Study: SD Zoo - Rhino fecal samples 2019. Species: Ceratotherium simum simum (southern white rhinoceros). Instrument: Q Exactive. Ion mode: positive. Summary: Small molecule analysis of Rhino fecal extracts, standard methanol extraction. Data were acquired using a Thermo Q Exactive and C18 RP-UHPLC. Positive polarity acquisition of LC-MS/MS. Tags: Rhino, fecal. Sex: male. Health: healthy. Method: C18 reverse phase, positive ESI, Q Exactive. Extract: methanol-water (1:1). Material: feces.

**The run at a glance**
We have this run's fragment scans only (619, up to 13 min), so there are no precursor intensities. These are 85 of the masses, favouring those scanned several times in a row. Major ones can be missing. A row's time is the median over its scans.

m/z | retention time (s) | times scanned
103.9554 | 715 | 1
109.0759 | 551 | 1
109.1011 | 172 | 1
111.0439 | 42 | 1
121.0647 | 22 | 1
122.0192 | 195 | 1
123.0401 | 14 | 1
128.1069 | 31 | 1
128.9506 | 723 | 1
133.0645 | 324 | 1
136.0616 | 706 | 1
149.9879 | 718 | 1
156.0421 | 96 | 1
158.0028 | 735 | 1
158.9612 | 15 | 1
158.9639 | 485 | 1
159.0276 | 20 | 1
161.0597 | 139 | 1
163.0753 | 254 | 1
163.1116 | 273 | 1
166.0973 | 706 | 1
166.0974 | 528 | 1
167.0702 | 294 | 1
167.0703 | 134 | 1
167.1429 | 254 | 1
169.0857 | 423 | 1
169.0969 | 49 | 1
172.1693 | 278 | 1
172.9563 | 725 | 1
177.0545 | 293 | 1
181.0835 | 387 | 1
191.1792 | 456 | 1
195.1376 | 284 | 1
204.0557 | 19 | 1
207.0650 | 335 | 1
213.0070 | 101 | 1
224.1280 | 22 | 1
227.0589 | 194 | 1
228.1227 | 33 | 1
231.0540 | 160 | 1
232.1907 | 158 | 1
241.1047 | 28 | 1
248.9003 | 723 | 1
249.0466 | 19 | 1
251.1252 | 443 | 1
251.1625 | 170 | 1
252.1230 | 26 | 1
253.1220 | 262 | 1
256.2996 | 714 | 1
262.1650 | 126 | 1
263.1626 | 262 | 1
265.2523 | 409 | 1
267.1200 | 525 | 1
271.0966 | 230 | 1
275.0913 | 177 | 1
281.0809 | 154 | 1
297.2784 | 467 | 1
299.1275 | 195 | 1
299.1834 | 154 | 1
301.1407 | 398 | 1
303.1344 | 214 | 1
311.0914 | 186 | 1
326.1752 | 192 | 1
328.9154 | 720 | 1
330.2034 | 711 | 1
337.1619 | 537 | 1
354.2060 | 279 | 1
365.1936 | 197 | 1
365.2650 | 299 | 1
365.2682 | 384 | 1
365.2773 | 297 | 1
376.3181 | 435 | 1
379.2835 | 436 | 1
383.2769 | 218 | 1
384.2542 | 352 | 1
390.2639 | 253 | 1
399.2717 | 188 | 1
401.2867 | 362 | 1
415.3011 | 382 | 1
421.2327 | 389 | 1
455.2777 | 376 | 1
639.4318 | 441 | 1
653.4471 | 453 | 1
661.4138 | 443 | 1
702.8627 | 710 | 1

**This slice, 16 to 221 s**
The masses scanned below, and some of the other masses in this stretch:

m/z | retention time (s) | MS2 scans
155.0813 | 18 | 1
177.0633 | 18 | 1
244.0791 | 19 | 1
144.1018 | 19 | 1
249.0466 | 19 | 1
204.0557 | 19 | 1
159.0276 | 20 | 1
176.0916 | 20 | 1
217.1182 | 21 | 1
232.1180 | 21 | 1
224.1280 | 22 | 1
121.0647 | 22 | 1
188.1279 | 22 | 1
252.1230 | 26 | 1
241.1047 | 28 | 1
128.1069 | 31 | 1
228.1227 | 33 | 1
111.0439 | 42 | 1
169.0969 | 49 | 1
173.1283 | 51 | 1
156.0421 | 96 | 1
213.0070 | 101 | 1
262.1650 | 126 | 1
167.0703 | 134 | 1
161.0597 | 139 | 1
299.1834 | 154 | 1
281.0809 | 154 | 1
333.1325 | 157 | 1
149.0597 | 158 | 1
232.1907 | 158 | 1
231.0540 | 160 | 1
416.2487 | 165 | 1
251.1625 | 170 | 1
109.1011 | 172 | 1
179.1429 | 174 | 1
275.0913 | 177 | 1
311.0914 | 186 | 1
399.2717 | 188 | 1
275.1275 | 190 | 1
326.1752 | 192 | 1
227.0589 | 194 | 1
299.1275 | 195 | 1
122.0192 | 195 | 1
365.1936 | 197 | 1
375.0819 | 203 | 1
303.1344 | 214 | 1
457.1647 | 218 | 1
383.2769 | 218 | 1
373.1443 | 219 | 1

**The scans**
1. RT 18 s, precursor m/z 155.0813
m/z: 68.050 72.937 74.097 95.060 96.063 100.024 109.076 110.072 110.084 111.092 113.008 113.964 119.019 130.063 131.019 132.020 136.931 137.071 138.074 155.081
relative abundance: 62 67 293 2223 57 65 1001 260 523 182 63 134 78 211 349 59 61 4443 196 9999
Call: C7H11N2O2+; most likely C7H10N2O2 as [M+H]+. No structure assigned.
Possible structures for C7H10N2O2 [M+H]+ (probability): 3-(1-methylimidazol-4-yl)propanoic acid, Cn1cnc(CCC(=O)O)c1: 0.10; other: 0.90
Assigned peaks: 95.060 C5H7N2+ (loss of C2H4O2); 109.076 C6H9N2+ (loss of CH2O2); 111.092 C6H11N2+ (loss of CO2); 137.071 C7H9N2O+ (loss of H2O); 155.081 C7H11N2O2+ (precursor)

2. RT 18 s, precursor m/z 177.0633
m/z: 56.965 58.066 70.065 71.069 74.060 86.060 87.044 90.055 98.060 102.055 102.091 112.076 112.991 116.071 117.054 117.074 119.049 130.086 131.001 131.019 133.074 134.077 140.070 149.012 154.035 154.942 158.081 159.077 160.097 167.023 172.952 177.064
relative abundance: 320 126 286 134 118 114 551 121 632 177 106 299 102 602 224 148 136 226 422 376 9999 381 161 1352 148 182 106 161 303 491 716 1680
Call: Comes out with scan 1, and together they fit one molecule, C7H10N2O2, as [M+H]+ there and [M+Na]+ here. The ion is then C7H10N2NaO2+.
Assigned peaks: 87.044 C4H7O2+ (loss of C3H3N2Na); 98.060 C5H8NO+ (loss of C2H2NNaO); 133.074 C6H10N2Na+ (loss of CO2); 177.064 C7H10N2NaO2+ (precursor)

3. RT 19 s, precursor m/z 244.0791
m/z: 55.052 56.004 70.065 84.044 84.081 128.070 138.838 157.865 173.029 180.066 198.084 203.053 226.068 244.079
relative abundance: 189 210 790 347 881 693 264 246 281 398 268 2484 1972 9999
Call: C8H15NNaO6+; most likely C8H15NO6 as [M+Na]+. No structure assigned.
Possible structures for C8H15NO6 [M+Na]+ (probability): N-acetylglucosamine, CC(=O)NC1C(O)OC(CO)C(O)C1O: 0.12; N-Acetyl-D-Mannosamine, CC(=O)NC(C=O)C(O)C(O)C(O)CO: 0.07; CC(=O)NC1C(O)C(O)OC(CO)C1O: 0.03; other: 0.78
Assigned peaks: 70.065 C4H8N+; 84.044 C4H6NO+; 84.081 C5H10N+; 128.070 C6H10NO2+; 203.053 C6H12NaO6+ (loss of C2H3N); 226.068 C8H13NNaO5+ (loss of H2O); 244.079 C8H15NNaO6+ (precursor)

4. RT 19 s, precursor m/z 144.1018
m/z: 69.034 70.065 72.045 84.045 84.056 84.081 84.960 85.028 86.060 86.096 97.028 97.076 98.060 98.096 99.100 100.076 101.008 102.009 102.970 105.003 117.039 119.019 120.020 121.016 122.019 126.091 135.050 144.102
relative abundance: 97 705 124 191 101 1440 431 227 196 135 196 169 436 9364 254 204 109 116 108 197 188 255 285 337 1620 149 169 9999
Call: The ion is C7H14NO2+.
Assigned peaks: 70.065 C4H8N+ (loss of C3H6O2); 84.081 C5H10N+ (loss of C2H4O2); 98.060 C5H8NO+ (loss of C2H6O); 98.096 C6H12N+ (loss of CH2O2); 144.102 C7H14NO2+ (precursor)

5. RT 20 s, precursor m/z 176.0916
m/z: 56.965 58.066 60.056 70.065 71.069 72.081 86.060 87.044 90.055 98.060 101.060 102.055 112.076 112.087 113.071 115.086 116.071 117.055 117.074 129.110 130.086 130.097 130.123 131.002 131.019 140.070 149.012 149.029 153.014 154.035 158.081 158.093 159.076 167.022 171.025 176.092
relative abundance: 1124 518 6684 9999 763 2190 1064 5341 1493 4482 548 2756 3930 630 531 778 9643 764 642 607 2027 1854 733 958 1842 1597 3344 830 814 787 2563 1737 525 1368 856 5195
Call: C7H14NO4+; most likely C7H13NO4 as [M+H]+. No structure assigned.
Possible structures for C7H13NO4 [M+H]+ (probability): Spermidic acid, O=C(O)CCCNCCC(=O)O: 0.15; CC(CC(=O)O)NC(C)C(=O)O: 0.05; other: 0.80
Assigned peaks: 58.066 C3H8N+; 70.065 C4H8N+; 72.081 C4H10N+; 86.060 C4H8NO+ (loss of C3H6O3); 87.044 C4H7O2+ (loss of C3H7NO2); 90.055 C3H8NO2+ (loss of C4H6O2); 98.060 C5H8NO+ (loss of C2H6O3); 101.060 C5H9O2+ (loss of C2H5NO2); 102.055 C4H8NO2+ (loss of C3H6O2); 112.076 C6H10NO+ (loss of CH2O2 + H2O); 116.071 C5H10NO2+ (loss of C2H4O2); 117.055 C5H9O3+ (loss of C2H5NO); 130.086 C6H12NO2+ (loss of CH2O2); 140.070 C7H10NO2+ (loss of 2 H2O); 158.081 C7H12NO3+ (loss of H2O); 176.092 C7H14NO4+ (precursor)

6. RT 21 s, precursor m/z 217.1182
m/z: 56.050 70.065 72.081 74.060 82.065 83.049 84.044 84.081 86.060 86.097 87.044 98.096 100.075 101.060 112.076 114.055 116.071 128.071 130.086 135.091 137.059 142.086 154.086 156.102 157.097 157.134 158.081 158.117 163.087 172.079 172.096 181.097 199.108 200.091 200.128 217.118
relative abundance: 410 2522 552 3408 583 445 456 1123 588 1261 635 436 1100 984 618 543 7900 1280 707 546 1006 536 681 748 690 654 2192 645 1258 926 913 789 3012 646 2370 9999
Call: C9H17N2O4+; most likely C9H16N2O4 as [M+H]+. No structure assigned.
Assigned peaks: 56.050 C3H6N+; 70.065 C4H8N+; 72.081 C4H10N+; 74.060 C3H8NO+; 82.065 C5H8N+; 83.049 C5H7O+; 84.044 C4H6NO+; 84.081 C5H10N+; 86.060 C4H8NO+; 86.097 C5H12N+; 87.044 C4H7O2+; 98.096 C6H12N+; 100.075 C5H10NO+; 101.060 C5H9O2+; 112.076 C6H10NO+; 114.055 C5H8NO2+; 116.071 C5H10NO2+; 128.071 C6H10NO2+ (loss of C3H7NO2); 130.086 C6H12NO2+ (loss of C3H5NO2); 135.091 C8H11N2+; 137.059 C8H9O2+; 142.086 C7H12NO2+ (loss of C2H5NO2); 154.086 C8H12NO2+ (loss of CH5NO2); 156.102 C8H14NO2+ (loss of CH3NO2); 157.097 C7H13N2O2+ (loss of C2H4O2); 158.081 C7H12NO3+ (loss of C2H5NO); 158.117 C8H16NO2+ (loss of CHNO2); 163.087 C9H11N2O+ (loss of 3 H2O); 172.096 C8H14NO3+ (loss of CH3NO); 181.097 C9H13N2O2+ (loss of 2 H2O); 199.108 C9H15N2O3+ (loss of H2O); 200.091 C9H14NO4+ (loss of NH3); 217.118 C9H17N2O4+ (precursor)

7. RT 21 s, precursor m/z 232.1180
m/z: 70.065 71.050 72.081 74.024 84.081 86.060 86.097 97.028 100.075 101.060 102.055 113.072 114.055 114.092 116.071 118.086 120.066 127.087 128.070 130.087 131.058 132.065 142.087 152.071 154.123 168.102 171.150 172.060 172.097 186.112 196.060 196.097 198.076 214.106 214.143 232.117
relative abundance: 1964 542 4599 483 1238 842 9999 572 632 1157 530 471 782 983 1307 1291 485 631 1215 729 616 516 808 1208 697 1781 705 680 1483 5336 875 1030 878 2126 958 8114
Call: The ion is C10H18NO5+.
Possible structures (probability): CC(C)C(NCC(=O)C(O)C(O)CO)C(=O)O as [M+H-H2O]+: 0.08; CC(C)C(C(=O)O)N1CC(O)CC1C(=O)O as [M+H]+: 0.05; other: 0.87
Assigned peaks: 70.065 C4H8N+; 71.050 C4H7O+; 72.081 C4H10N+; 74.024 C2H4NO2+; 84.081 C5H10N+; 86.060 C4H8NO+; 86.097 C5H12N+; 97.028 C5H5O2+; 100.075 C5H10NO+; 101.060 C5H9O2+; 102.055 C4H8NO2+; 114.055 C5H8NO2+; 114.092 C6H12NO+; 116.071 C5H10NO2+; 118.086 C5H12NO2+; 120.066 C4H10NO3+; 128.070 C6H10NO2+; 130.087 C6H12NO2+; 132.065 C5H10NO3+; 142.087 C7H12NO2+ (loss of C3H6O3); 152.071 C8H10NO2+; 154.123 C9H16NO+ (loss of CH2O4); 168.102 C9H14NO2+ (loss of CH2O2 + H2O); 172.060 C7H10NO4+ (loss of C3H8O); 172.097 C8H14NO3+ (loss of C2H4O2); 186.112 C9H16NO3+ (loss of CH2O2); 196.097 C10H14NO3+ (loss of 2 H2O); 198.076 C9H12NO4+; 232.117 C10H18NO5+ (precursor)

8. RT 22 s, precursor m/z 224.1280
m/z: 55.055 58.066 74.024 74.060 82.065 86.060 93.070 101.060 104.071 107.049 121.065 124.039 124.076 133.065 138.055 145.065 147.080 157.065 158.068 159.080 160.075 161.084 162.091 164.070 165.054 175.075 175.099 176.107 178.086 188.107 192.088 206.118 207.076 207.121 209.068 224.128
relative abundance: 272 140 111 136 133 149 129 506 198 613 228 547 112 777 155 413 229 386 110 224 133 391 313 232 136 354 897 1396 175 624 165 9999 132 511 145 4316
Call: The ion is C12H18NO3+.
Assigned peaks: 101.060 C5H9O2+; 107.049 C7H7O+; 124.039 C6H6NO2+; 133.065 C9H9O+ (loss of C3H9NO2); 145.065 C10H9O+; 176.107 C11H14NO+ (loss of CH4O2); 188.107 C12H14NO+ (loss of 2 H2O); 206.118 C12H16NO2+ (loss of H2O); 224.128 C12H18NO3+ (precursor)

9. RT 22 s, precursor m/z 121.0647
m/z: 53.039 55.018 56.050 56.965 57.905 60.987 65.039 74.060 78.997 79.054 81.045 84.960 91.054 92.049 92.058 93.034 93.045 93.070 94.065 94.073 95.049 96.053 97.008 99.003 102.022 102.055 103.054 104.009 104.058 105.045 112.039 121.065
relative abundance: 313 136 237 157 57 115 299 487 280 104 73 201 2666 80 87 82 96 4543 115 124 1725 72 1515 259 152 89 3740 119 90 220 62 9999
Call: The ion is C8H9O+.
Assigned peaks: 53.039 C4H5+ (loss of C4H4O); 65.039 C5H5+ (loss of C3H4O); 91.054 C7H7+ (loss of CH2O); 93.070 C7H9+ (loss of CO); 95.049 C6H7O+ (loss of C2H2); 103.054 C8H7+ (loss of H2O); 121.065 C8H9O+ (precursor)

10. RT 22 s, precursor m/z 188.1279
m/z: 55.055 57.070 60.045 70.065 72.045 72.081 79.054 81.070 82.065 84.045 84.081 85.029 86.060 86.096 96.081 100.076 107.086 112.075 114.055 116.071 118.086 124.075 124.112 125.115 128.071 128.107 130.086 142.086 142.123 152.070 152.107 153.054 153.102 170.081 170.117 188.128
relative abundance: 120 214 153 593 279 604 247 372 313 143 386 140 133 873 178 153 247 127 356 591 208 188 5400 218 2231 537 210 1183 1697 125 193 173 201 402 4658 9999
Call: The ion is C9H18NO3+. Likely class: Carboxylic acids and derivatives.
Assigned peaks: 70.065 C4H8N+; 72.045 C3H6NO+; 72.081 C4H10N+; 79.054 C6H7+; 81.070 C6H9+; 82.065 C5H8N+; 84.081 C5H10N+; 86.096 C5H12N+; 107.086 C8H11+; 114.055 C5H8NO2+ (loss of C4H10O); 116.071 C5H10NO2+ (loss of C4H8O); 124.112 C8H14N+ (loss of CH2O2 + H2O); 128.071 C6H10NO2+ (loss of C3H8O); 128.107 C7H14NO+ (loss of C2H4O2); 142.086 C7H12NO2+ (loss of C2H6O); 142.123 C8H16NO+ (loss of CH2O2); 170.117 C9H16NO2+ (loss of H2O); 188.128 C9H18NO3+ (precursor)

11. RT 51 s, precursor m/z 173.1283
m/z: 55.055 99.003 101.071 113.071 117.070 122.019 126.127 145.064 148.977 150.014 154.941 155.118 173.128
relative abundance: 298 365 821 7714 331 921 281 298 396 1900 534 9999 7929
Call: C8H17N2O2+; most likely C8H16N2O2 as [M+H]+. No structure assigned.
Possible structures for C8H16N2O2 [M+H]+ (probability): 1-(3-hydroxybutyl)-1,3-diazinan-2-one, CC(O)CCN1CCCNC1=O: 0.21; other: 0.79
Assigned peaks: 101.071 C4H9N2O+ (loss of C4H8O); 113.071 C5H9N2O+ (loss of C3H8O); 155.118 C8H15N2O+ (loss of H2O); 173.128 C8H17N2O2+ (precursor)

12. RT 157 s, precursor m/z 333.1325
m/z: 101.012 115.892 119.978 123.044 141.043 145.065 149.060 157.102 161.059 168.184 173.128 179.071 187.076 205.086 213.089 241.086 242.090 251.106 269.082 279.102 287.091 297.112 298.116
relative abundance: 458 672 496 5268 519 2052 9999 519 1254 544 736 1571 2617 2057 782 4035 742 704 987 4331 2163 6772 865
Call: The ion is C18H21O6+.
Assigned peaks: 123.044 C7H7O2+; 145.065 C10H9O+; 149.060 C9H9O2+; 157.102 C12H13+; 161.059 C10H9O2+; 179.071 C10H11O3+; 187.076 C12H11O2+; 205.086 C12H13O3+; 241.086 C15H13O3+ (loss of C3H8O3); 251.106 C17H15O2+; 279.102 C18H15O3+ (loss of 3 H2O); 287.091 C16H15O5+ (loss of C2H6O); 297.112 C18H17O4+ (loss of 2 H2O)

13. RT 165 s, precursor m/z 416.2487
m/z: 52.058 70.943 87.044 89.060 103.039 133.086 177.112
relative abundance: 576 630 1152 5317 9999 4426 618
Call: C17H38NO10+; most likely C17H34O10 as [M+NH4]+. No structure assigned.
Possible structures for C17H34O10 [M+NH4]+ (probability): COC(=O)COCCOCCOCCOCCOCCOCCOCCO: 0.37; O=C(O)CCOCCOCCOCCOCCOCCOCCOCCO: 0.07; other: 0.56
Assigned peaks: 87.044 C4H7O2+; 89.060 C4H9O2+; 103.039 C4H7O3+; 133.086 C6H13O3+; 177.112 C8H17O4+

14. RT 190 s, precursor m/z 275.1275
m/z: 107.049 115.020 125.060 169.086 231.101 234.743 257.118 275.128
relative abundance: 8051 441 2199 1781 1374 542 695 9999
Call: The ion is C16H19O4+.
Assigned peaks: 107.049 C7H7O+; 125.060 C7H9O2+; 169.086 C9H13O3+; 231.101 C14H15O3+ (loss of C2H4O); 257.118 C16H17O3+ (loss of H2O); 275.128 C16H19O4+ (precursor)

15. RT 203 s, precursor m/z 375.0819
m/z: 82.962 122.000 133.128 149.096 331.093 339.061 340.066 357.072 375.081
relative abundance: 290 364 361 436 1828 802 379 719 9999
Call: Formula C17H14N2O8 ([M+H]+), rings plus double bonds: 12. No structure assigned.
Assigned peaks: 331.093 C16H15N2O6+ (loss of CO2); 339.061 C17H11N2O6+ (loss of 2 H2O); 357.072 C17H13N2O7+ (loss of H2O); 375.081 C17H15N2O8+ (precursor)

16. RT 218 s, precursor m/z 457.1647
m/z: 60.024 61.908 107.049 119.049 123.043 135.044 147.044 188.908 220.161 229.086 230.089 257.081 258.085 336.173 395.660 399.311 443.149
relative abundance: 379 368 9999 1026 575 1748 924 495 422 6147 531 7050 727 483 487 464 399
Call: The ion is C28H25O6+.
Assigned peaks: 107.049 C7H7O+; 119.049 C8H7O+; 123.043 C7H7O2+; 135.044 C8H7O2+; 147.044 C9H7O2+; 229.086 C14H13O3+; 257.081 C15H13O4+

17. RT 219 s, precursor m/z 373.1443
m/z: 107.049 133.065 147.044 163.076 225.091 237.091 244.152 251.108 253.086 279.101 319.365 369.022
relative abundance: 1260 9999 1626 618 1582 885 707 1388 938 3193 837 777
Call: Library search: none. Ranked ion formulas (unconfirmed): C18H27Cl2N2O2+, score 0.15. Small ions: 107.049 C7H7O+.

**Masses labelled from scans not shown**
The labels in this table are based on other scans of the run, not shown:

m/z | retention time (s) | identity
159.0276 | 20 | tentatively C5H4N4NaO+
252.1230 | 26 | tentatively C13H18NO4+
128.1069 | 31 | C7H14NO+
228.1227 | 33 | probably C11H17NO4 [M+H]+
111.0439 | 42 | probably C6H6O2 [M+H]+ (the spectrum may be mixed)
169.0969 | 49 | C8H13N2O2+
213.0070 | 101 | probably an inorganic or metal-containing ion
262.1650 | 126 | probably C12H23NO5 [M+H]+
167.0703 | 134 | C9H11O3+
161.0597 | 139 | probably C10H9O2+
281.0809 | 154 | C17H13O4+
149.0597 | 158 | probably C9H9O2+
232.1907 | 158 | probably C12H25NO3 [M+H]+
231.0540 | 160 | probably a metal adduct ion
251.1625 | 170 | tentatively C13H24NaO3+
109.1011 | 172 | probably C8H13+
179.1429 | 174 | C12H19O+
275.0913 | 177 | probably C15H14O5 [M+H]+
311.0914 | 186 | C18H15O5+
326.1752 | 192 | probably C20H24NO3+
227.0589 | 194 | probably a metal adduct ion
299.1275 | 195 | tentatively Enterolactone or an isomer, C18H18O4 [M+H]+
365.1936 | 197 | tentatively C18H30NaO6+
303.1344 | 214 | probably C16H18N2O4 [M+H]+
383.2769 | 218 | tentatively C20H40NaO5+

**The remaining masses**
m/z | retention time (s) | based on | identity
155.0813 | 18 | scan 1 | probably C7H10N2O2 [M+H]+
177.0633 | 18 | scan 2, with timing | probably [M+Na]+ of the molecule that gives 155.0813 (C7H10N2O2)
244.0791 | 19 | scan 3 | probably C8H15NO6 [M+Na]+
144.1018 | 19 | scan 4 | C7H14NO2+
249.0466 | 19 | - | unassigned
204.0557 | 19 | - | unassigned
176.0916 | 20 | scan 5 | probably C7H13NO4 [M+H]+
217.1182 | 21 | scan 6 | probably C9H16N2O4 [M+H]+
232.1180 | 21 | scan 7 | C10H18NO5+
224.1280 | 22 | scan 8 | C12H18NO3+
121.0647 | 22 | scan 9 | C8H9O+
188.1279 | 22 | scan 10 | C9H18NO3+
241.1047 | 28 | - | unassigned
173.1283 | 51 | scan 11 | probably C8H16N2O2 [M+H]+
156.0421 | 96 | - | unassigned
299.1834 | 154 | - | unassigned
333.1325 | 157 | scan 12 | C18H21O6+
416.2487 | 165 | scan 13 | probably C17H34O10 [M+NH4]+
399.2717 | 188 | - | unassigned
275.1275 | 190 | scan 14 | C16H19O4+
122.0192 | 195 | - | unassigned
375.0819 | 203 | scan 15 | probably C17H14N2O8 [M+H]+
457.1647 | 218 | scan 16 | C28H25O6+
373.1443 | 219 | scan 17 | unassigned

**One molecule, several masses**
- At 18 s, 2 masses probably come from one molecule, C7H10N2O2: 155.0813 [M+H]+ and 177.0633 [M+Na]+.